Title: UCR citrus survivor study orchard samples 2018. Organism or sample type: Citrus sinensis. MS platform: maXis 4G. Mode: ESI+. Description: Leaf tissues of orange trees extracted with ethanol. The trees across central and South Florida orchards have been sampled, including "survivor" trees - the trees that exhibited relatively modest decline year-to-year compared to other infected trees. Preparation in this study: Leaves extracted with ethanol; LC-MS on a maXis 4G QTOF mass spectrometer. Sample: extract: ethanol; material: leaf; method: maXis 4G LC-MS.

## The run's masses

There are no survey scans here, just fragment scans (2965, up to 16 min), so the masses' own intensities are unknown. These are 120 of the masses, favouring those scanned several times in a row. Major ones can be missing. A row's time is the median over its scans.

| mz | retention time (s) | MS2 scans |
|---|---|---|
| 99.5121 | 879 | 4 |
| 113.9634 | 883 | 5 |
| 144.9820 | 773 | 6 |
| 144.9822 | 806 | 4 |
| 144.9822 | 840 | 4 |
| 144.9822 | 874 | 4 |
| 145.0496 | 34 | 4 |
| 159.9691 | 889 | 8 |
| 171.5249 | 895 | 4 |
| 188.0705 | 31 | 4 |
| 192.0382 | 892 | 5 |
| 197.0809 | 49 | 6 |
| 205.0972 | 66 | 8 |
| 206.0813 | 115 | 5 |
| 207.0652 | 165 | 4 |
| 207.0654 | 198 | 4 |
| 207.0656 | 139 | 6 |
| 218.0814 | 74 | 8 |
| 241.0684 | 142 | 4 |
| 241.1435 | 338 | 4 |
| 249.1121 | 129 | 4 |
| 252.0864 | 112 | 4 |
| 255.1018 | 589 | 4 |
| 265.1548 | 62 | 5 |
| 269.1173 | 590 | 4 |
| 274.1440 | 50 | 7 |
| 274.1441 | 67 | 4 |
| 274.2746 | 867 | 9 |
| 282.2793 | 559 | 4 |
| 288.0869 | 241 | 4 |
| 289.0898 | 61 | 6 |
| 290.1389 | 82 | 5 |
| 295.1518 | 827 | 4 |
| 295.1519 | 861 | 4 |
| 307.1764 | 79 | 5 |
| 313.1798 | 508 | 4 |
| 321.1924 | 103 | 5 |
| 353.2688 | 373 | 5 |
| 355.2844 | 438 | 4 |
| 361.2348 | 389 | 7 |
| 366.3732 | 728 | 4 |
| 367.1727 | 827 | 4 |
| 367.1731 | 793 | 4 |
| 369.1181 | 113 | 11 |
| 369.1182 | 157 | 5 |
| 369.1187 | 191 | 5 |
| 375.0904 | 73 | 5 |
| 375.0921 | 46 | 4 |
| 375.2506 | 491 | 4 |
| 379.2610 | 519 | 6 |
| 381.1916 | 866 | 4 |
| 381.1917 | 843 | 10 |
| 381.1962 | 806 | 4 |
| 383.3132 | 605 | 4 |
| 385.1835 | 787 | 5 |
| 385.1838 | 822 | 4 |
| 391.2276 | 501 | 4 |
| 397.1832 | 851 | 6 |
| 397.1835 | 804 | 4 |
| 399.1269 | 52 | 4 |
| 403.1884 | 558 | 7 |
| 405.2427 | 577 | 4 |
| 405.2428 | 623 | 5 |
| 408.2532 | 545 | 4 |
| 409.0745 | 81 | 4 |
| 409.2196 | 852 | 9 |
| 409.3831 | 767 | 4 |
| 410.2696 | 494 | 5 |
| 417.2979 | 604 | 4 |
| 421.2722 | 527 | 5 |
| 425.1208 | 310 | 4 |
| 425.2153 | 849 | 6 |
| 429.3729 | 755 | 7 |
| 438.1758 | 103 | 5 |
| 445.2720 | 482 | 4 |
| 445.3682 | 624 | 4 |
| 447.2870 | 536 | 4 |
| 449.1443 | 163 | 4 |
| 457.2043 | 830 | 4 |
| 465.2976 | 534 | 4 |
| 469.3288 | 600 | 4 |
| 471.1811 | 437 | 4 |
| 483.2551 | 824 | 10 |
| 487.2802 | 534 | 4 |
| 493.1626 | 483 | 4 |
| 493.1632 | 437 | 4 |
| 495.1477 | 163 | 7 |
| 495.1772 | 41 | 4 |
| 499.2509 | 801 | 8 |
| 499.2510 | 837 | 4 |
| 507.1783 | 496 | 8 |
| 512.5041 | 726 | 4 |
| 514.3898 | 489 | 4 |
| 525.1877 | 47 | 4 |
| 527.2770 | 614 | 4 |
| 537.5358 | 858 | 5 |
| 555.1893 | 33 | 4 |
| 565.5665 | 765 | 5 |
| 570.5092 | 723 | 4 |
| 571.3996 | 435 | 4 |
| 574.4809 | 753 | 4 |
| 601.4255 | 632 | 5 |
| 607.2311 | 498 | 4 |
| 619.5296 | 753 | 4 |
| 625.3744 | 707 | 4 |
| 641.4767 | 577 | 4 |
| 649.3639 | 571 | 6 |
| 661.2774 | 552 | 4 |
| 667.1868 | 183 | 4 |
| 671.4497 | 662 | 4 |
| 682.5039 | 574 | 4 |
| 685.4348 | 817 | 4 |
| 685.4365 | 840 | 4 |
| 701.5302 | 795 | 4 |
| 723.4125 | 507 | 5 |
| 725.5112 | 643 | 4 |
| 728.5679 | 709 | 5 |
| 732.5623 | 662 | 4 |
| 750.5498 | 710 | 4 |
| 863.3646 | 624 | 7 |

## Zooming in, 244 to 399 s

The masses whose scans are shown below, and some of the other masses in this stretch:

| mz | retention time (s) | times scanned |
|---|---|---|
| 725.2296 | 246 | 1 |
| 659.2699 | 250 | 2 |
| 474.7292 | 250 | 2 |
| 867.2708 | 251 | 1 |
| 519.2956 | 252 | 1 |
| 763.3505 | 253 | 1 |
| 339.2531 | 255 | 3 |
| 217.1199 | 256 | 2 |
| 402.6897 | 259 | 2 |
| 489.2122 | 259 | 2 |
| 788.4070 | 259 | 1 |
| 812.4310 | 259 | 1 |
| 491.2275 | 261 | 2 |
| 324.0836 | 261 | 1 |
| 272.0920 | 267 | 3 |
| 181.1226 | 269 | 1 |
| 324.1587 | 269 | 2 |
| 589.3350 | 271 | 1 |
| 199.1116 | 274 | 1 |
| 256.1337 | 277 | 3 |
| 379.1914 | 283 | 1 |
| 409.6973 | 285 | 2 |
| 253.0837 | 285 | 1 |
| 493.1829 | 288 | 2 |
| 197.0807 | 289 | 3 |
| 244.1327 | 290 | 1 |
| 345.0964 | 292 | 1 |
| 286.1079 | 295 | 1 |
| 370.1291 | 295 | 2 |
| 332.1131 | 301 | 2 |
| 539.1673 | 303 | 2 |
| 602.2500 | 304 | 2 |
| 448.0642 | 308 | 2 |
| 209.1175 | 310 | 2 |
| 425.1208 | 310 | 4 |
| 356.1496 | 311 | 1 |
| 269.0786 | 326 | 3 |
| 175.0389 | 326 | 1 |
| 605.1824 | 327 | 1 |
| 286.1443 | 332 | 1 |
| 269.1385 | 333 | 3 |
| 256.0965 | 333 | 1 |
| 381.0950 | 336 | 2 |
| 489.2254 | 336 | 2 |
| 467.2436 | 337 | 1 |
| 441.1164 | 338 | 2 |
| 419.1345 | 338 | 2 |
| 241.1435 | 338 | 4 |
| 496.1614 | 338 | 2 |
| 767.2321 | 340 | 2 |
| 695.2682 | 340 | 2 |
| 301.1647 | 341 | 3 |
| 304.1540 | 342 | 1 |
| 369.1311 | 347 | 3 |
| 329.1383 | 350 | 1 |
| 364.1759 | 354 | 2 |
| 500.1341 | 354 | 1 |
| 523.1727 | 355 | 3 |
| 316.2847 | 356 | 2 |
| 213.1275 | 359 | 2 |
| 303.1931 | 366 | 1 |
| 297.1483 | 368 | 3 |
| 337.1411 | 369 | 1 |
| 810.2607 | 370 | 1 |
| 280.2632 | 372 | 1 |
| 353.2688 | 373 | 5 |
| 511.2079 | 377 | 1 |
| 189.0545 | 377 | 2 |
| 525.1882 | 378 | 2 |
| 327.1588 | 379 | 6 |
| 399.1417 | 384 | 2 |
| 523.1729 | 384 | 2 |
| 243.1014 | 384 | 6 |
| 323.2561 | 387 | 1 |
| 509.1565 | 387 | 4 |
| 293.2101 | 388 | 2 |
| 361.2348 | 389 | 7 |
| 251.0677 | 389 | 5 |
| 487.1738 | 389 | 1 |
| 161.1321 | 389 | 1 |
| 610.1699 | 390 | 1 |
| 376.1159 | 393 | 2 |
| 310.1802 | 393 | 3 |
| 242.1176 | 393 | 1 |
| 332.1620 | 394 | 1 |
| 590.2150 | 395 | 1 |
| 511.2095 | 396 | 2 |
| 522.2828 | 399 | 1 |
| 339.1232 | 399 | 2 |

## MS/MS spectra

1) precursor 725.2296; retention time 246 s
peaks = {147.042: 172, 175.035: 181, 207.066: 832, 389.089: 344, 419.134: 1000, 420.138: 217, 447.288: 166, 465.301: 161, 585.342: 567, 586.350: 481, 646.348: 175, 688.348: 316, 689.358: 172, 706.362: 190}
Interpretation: Best ion formula, uncertain: C33H41O18+.

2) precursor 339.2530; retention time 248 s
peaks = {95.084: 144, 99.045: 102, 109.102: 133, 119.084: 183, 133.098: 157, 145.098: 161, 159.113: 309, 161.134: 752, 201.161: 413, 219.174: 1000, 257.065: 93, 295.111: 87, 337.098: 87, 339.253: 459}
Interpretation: The ion is C20H35O4+.

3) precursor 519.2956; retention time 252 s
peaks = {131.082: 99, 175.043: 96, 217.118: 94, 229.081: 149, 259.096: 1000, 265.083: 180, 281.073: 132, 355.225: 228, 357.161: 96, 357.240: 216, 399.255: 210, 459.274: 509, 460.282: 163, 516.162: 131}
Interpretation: Best ion formula, uncertain: C29H43O8+. A better scan would help confirm this. (p = 0.85).
Peak formulas, by exact mass:
m/z 259.096 C15H15O4+
m/z 355.225 C23H31O3+
m/z 459.274 C27H39O6+ (loss of C2H4O2)
m/z 460.282 C27H40O6+•

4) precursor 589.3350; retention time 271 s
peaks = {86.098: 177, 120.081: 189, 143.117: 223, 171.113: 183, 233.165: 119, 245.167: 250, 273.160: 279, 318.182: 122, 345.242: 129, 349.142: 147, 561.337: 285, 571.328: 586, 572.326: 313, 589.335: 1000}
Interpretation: C29H45N6O7+; most likely C29H44N6O7 as [M+H]+. No structure assigned.

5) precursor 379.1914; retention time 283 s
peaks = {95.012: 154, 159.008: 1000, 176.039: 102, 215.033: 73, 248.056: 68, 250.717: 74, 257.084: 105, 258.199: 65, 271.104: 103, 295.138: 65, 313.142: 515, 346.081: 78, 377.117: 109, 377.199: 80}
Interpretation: No annotation.

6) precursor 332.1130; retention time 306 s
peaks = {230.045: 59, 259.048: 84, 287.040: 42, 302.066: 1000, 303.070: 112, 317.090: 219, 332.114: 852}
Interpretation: Tentatively Citibrasine, COc1c(OC)c(OC)c2c(c1O)c(=O)c1cccc(O)c1n2C or a related isomer (C17H17NO6, [M+H]+). (p = 0.51). Likely class: Quinolines and derivatives.
Peak formulas, by exact mass:
m/z 230.045 C12H8NO4+
m/z 302.066 C15H12NO6+ (loss of C2H6)
m/z 317.090 C16H15NO6+•
m/z 332.114 precursor
Structure candidates for C17H17NO6 [M+H]+, most likely first:
Citibrasine, COc1c(OC)c(OC)c2c(c1O)c(=O)c1cccc(O)c1n2C 19%
not listed 81%

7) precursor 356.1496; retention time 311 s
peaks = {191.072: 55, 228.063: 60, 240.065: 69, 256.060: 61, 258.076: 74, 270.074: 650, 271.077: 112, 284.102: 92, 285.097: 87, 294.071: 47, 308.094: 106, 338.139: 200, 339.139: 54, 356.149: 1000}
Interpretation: C20H22NO5+; most likely C20H21NO5 as [M+H]+. No structure assigned.

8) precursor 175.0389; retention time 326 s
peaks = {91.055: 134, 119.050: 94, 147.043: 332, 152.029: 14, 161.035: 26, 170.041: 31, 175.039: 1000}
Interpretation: The ion is C10H7O3+. A better scan would help confirm this.

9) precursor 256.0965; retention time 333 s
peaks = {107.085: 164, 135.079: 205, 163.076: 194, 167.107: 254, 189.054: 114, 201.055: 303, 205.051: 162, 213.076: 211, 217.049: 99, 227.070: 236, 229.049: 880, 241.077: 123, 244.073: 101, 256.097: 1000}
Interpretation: The ion is C15H14NO3+. A better scan would help confirm this.

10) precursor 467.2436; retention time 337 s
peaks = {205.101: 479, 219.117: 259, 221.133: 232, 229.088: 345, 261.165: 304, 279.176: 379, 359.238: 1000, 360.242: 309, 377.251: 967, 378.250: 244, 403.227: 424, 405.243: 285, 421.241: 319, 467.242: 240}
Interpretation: Best ion formula, uncertain: C28H35O6+.

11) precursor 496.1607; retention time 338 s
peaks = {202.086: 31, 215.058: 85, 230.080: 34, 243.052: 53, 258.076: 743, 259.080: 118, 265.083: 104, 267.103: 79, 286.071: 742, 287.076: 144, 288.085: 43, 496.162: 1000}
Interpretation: C26H26NO9+; most likely C26H25NO9 as [M+H]+. No structure assigned. (p = 0.75).
Peak formulas, by exact mass:
m/z 202.086 C12H12NO2+
m/z 215.058 C12H9NO3+•
m/z 258.076 C14H12NO4+
m/z 267.103 C20H13N+•
m/z 286.071 C15H12NO5+
m/z 496.162 precursor
Structure candidates for C26H25NO9 [M+H]+, most likely first:
COc1cc(O)c2c(=O)c3ccc4c(c3n(C)c2c1)OC(CO)C(c1cc(OC)c(O)c(OC)c1)O4 (in silico) 14%
not listed 86%

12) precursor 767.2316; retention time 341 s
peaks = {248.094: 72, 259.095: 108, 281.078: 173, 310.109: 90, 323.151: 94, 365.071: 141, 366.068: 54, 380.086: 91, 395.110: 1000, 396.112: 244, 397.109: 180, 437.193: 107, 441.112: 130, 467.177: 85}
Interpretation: Best ion formula, uncertain: C40H40NaO14+. (p = 0.83).
Peak formulas, by exact mass:
m/z 259.095 C13H16NaO4+
m/z 281.078 C15H14NaO4+
m/z 365.071 C13H17O12+
m/z 395.110 C20H20NaO7+
m/z 397.109 C16H22NaO10+
m/z 437.193 C24H30NaO6+
m/z 441.112 C30H17O4+

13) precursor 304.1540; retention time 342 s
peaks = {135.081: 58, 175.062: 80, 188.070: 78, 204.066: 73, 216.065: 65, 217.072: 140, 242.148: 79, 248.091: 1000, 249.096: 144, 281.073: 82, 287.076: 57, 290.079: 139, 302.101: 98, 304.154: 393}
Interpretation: C17H22NO4+; most likely C17H21NO4 as [M+H]+. No structure assigned. (p = 0.83). Likely class: Quinolines and derivatives.
Peak formulas, by exact mass:
m/z 135.081 C9H11O+
m/z 188.070 C11H10NO2+
m/z 204.066 C11H10NO3+
m/z 216.065 C12H10NO3+ (loss of C5H12O)
m/z 248.091 C13H14NO4+ (loss of C4H8)
m/z 304.154 precursor

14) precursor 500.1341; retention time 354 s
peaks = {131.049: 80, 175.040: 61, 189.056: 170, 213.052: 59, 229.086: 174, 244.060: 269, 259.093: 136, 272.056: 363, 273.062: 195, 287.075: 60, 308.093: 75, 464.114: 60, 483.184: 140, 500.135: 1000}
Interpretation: Neutral losses: 2 H2O to 464.114.

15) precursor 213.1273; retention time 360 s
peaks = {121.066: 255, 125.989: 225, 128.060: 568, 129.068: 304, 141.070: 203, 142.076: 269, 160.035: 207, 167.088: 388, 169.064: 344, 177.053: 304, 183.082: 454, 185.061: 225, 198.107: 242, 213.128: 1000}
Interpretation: Best ion formula, uncertain: C15H17O+. Much of the strong signal is not assigned to this ion.

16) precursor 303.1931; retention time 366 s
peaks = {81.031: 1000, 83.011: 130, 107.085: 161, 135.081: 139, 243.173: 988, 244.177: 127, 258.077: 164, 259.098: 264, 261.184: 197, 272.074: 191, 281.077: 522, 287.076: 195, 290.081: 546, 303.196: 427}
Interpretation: Best ion formula, uncertain: C17H28NaO3+. A better scan would help confirm this. (p = 0.80).
Peak formulas, by exact mass:
m/z 81.031 C3H6NaO+
m/z 83.011 C2H4NaO2+
m/z 107.085 C8H11+
m/z 135.081 C9H11O+
m/z 243.173 C15H24NaO+ (loss of C2H4O2)
m/z 261.184 C17H25O2+
m/z 303.196 precursor

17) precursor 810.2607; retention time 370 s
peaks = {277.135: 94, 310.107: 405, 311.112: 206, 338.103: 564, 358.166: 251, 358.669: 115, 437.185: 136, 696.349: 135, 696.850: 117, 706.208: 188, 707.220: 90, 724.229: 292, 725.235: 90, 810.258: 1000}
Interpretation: Best ion formula, uncertain: C41H40N5O13+. Another ion of the same compound would help confirm this. (p = 0.66).
Peak formulas, by exact mass:
m/z 310.107 C18H16NO4+
m/z 311.112 C15H19O7+
m/z 437.185 C28H25N2O3+
m/z 707.220 C34H35N4O13+
m/z 810.258 precursor

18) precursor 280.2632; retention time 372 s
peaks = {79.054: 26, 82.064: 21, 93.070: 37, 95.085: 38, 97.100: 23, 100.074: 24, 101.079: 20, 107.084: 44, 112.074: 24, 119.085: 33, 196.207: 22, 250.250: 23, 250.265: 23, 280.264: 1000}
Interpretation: Best ion formula, uncertain: C18H34NO+.

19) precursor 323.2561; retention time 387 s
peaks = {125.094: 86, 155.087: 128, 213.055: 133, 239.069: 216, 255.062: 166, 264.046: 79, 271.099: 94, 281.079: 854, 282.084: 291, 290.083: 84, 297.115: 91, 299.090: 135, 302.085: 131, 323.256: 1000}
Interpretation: No annotation.

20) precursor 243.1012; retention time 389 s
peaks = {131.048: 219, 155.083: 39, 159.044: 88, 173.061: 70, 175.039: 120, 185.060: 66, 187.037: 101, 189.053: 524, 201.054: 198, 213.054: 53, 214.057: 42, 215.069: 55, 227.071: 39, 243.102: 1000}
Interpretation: The ion is C15H15O3+. A better scan would help confirm this.

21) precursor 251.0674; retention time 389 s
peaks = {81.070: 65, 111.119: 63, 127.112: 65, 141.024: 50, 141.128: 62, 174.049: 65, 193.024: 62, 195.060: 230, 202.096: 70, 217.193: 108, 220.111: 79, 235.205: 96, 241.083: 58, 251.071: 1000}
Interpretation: By mass alone: 127.112 C8H15O+, 81.070 C6H9+.

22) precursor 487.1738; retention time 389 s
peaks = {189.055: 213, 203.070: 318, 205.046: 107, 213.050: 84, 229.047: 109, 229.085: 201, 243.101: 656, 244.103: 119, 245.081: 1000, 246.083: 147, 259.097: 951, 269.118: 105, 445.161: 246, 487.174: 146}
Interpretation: C29H27O7+; most likely C29H26O7 as [M+H]+. No structure assigned. (p = 0.87).
Peak formulas, by exact mass:
m/z 189.055 C11H9O3+
m/z 203.070 C12H11O3+
m/z 229.085 C14H13O3+
m/z 243.101 C15H15O3+
m/z 245.081 C14H13O4+
m/z 269.118 C17H17O3+
m/z 487.174 precursor

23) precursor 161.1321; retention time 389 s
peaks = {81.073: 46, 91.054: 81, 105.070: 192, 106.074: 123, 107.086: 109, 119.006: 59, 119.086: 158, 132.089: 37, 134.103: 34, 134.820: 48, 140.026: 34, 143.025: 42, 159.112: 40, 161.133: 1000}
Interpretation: The ion is C12H17+. A better scan would help confirm this.

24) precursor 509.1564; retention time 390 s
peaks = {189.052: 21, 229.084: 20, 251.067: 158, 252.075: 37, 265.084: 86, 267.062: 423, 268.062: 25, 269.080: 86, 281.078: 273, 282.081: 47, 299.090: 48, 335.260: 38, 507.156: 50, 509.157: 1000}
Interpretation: Best ion formula, uncertain: C29H26NaO7+. (p = 0.74).
Peak formulas, by exact mass:
m/z 189.052 C9H10NaO3+
m/z 229.084 C12H14NaO3+
m/z 251.067 C14H12NaO3+
m/z 265.084 C15H14NaO3+
m/z 267.062 C14H12NaO4+
m/z 269.080 C16H13O4+
m/z 281.078 C15H14NaO4+
m/z 299.090 C17H15O5+
m/z 509.157 precursor

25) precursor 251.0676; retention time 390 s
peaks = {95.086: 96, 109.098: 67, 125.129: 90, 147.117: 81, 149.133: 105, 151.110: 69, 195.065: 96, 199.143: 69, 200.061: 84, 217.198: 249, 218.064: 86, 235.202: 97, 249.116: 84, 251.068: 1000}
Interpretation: By mass alone: 95.086 C7H11+.

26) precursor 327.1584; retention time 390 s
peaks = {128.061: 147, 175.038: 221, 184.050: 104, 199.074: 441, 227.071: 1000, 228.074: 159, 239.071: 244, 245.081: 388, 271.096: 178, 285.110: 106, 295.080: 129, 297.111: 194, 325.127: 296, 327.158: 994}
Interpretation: The ion is C20H23O4+. A better scan would help confirm this.

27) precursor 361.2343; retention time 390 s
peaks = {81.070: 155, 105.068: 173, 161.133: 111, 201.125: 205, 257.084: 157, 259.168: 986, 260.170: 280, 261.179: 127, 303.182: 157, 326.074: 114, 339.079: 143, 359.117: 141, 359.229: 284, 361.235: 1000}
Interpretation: Best ion formula, uncertain: C20H34NaO4+.

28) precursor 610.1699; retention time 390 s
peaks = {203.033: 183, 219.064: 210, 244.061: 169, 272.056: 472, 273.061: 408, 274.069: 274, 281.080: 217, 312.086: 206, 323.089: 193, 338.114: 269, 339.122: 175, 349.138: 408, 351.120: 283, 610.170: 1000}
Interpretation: Unassigned.

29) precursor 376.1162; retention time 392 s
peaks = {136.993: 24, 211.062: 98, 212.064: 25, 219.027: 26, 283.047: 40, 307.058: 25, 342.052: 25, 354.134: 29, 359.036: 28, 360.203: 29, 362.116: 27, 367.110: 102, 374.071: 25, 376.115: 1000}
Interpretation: Best ion formula, uncertain: C20H19NNaO5+. A better scan would help confirm this.

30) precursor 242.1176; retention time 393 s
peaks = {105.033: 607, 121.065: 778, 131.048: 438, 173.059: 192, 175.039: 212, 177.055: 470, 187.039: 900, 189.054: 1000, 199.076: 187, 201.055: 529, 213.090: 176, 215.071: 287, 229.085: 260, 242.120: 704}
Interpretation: By mass alone: 121.065 C8H9O+.

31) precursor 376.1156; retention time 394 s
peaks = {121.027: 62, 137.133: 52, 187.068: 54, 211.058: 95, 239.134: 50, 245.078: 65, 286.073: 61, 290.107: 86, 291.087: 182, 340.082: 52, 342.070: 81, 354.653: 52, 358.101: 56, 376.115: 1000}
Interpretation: Best ion formula, uncertain: C20H19NNaO5+.

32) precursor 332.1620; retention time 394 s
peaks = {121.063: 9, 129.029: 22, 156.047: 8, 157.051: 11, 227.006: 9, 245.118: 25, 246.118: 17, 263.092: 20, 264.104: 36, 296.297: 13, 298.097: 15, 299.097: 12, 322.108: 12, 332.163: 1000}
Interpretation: The ion is C20H23NNaO2+. Another ion of the same compound would help confirm this.

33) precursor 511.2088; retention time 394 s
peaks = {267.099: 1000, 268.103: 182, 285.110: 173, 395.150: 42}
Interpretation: Best ion formula, uncertain: C30H32NaO6+. (p = 0.67).
Peak formulas, by exact mass:
m/z 267.099 C15H16NaO3+

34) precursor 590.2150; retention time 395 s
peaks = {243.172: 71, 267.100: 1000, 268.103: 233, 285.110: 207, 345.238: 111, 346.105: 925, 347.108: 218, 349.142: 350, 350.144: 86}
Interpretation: Best ion formula, uncertain: C34H33NNaO7+. (p = 0.65).
Peak formulas, by exact mass:
m/z 267.100 C15H16NaO3+
m/z 285.110 C15H18NaO4+
m/z 346.105 C19H17NNaO4+
m/z 349.142 C20H22NaO4+

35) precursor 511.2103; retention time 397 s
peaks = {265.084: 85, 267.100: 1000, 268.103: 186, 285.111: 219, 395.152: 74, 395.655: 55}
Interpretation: Best ion formula, uncertain: C30H32NaO6+. (p = 0.67).
Peak formulas, by exact mass:
m/z 265.084 C15H14NaO3+
m/z 267.100 C15H16NaO3+

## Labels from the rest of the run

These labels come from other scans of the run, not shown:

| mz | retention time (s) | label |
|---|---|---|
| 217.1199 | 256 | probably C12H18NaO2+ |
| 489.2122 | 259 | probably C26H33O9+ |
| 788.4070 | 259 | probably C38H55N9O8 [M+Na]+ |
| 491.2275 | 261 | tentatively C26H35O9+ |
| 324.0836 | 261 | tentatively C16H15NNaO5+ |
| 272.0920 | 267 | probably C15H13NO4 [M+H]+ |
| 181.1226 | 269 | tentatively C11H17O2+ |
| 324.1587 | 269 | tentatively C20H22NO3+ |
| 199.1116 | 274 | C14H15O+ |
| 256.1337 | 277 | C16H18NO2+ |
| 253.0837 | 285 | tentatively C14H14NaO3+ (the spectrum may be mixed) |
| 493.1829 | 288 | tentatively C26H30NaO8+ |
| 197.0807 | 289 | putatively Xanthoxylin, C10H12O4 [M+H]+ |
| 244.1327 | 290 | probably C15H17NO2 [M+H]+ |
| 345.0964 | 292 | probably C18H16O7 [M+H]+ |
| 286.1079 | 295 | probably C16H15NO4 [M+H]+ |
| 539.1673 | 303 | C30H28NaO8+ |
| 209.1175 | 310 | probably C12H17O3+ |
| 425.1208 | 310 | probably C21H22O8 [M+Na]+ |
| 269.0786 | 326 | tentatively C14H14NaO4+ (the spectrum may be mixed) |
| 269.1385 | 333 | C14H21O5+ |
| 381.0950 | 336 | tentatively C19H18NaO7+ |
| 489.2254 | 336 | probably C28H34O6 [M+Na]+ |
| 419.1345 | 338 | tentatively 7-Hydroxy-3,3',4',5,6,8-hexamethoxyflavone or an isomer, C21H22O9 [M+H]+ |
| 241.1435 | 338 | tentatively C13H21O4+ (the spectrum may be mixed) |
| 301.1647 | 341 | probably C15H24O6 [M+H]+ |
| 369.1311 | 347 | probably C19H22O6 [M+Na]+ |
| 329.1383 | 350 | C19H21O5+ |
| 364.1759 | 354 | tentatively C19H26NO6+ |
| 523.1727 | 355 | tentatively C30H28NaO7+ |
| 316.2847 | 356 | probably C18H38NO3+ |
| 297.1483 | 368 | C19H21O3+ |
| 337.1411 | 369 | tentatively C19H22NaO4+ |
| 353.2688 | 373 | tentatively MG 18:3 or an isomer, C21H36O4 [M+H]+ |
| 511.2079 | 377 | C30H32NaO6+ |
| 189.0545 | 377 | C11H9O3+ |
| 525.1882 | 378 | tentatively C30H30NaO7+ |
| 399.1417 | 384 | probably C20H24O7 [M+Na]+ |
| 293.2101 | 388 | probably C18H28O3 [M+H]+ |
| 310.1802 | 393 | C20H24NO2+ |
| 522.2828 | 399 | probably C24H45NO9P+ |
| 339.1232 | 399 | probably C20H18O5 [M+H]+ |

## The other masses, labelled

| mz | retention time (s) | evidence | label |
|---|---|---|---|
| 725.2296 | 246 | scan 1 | tentatively C33H41O18+ |
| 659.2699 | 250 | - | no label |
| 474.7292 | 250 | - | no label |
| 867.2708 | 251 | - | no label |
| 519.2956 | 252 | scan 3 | tentatively C29H43O8+ |
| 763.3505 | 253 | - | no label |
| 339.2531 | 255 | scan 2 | probably C20H35O4+ |
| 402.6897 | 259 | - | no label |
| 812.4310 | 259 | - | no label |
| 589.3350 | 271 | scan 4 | probably C29H44N6O7 [M+H]+ |
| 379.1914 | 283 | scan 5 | no label |
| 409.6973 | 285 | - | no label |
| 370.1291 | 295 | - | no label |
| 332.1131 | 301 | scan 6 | tentatively Citibrasine or an isomer, C17H17NO6 [M+H]+ |
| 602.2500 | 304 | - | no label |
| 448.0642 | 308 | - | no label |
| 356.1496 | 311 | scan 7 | probably C20H21NO5 [M+H]+ |
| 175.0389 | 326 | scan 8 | probably C10H7O3+ |
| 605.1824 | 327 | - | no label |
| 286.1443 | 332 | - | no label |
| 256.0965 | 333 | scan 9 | probably C15H14NO3+ |
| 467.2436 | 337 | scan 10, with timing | probably [M+H]+ of the molecule that gives 489.2254 (C28H34O6) |
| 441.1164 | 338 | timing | probably [M+Na]+ of the molecule that gives 419.1345 (tentatively 7-Hydroxy-3,3',4',5,6,8-hexamethoxyflavone or an isomer) |
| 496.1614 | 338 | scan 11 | probably C26H25NO9 [M+H]+ |
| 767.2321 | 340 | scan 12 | tentatively C40H40NaO14+ |
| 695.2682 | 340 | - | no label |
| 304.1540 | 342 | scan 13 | probably C17H21NO4 [M+H]+ |
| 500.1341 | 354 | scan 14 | no label |
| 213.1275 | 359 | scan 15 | tentatively C15H17O+ (the spectrum may be mixed) |
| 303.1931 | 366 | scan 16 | tentatively C17H28NaO3+ |
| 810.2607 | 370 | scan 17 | tentatively C41H40N5O13+ |
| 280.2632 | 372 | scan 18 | tentatively C18H34NO+ |
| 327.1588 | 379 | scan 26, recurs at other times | probably C20H23O4+ (perhaps background, or a peak's tail) |
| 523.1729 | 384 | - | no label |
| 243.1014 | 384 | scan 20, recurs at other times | probably C15H15O3+ (perhaps background, or a peak's tail) |
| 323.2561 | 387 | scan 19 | no label |
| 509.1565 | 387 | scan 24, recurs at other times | tentatively C29H26NaO7+ (perhaps background, or a peak's tail) |
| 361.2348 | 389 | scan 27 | tentatively C20H34NaO4+ |
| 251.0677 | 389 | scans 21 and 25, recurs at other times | no label (perhaps background, or a peak's tail) |
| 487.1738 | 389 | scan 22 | probably C29H26O7 [M+H]+ |
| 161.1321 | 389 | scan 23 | probably C12H17+ |
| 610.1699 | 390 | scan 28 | no label |
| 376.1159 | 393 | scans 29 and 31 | tentatively C20H19NNaO5+ |
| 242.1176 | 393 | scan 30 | no label |
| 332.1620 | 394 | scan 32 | probably C20H23NNaO2+ |
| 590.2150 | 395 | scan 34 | tentatively C34H33NNaO7+ |
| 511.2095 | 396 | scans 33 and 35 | tentatively C30H32NaO6+ |

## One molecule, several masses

- At 336 s, 2 masses probably come from one molecule, C28H34O6: 489.2254 [M+Na]+ and 467.2436 [M+H]+.
- At 338 s, 2 masses probably come from one molecule, tentatively 7-Hydroxy-3,3',4',5,6,8-hexamethoxyflavone or an isomer (C21H22O9): 419.1345 [M+H]+ and 441.1164 [M+Na]+.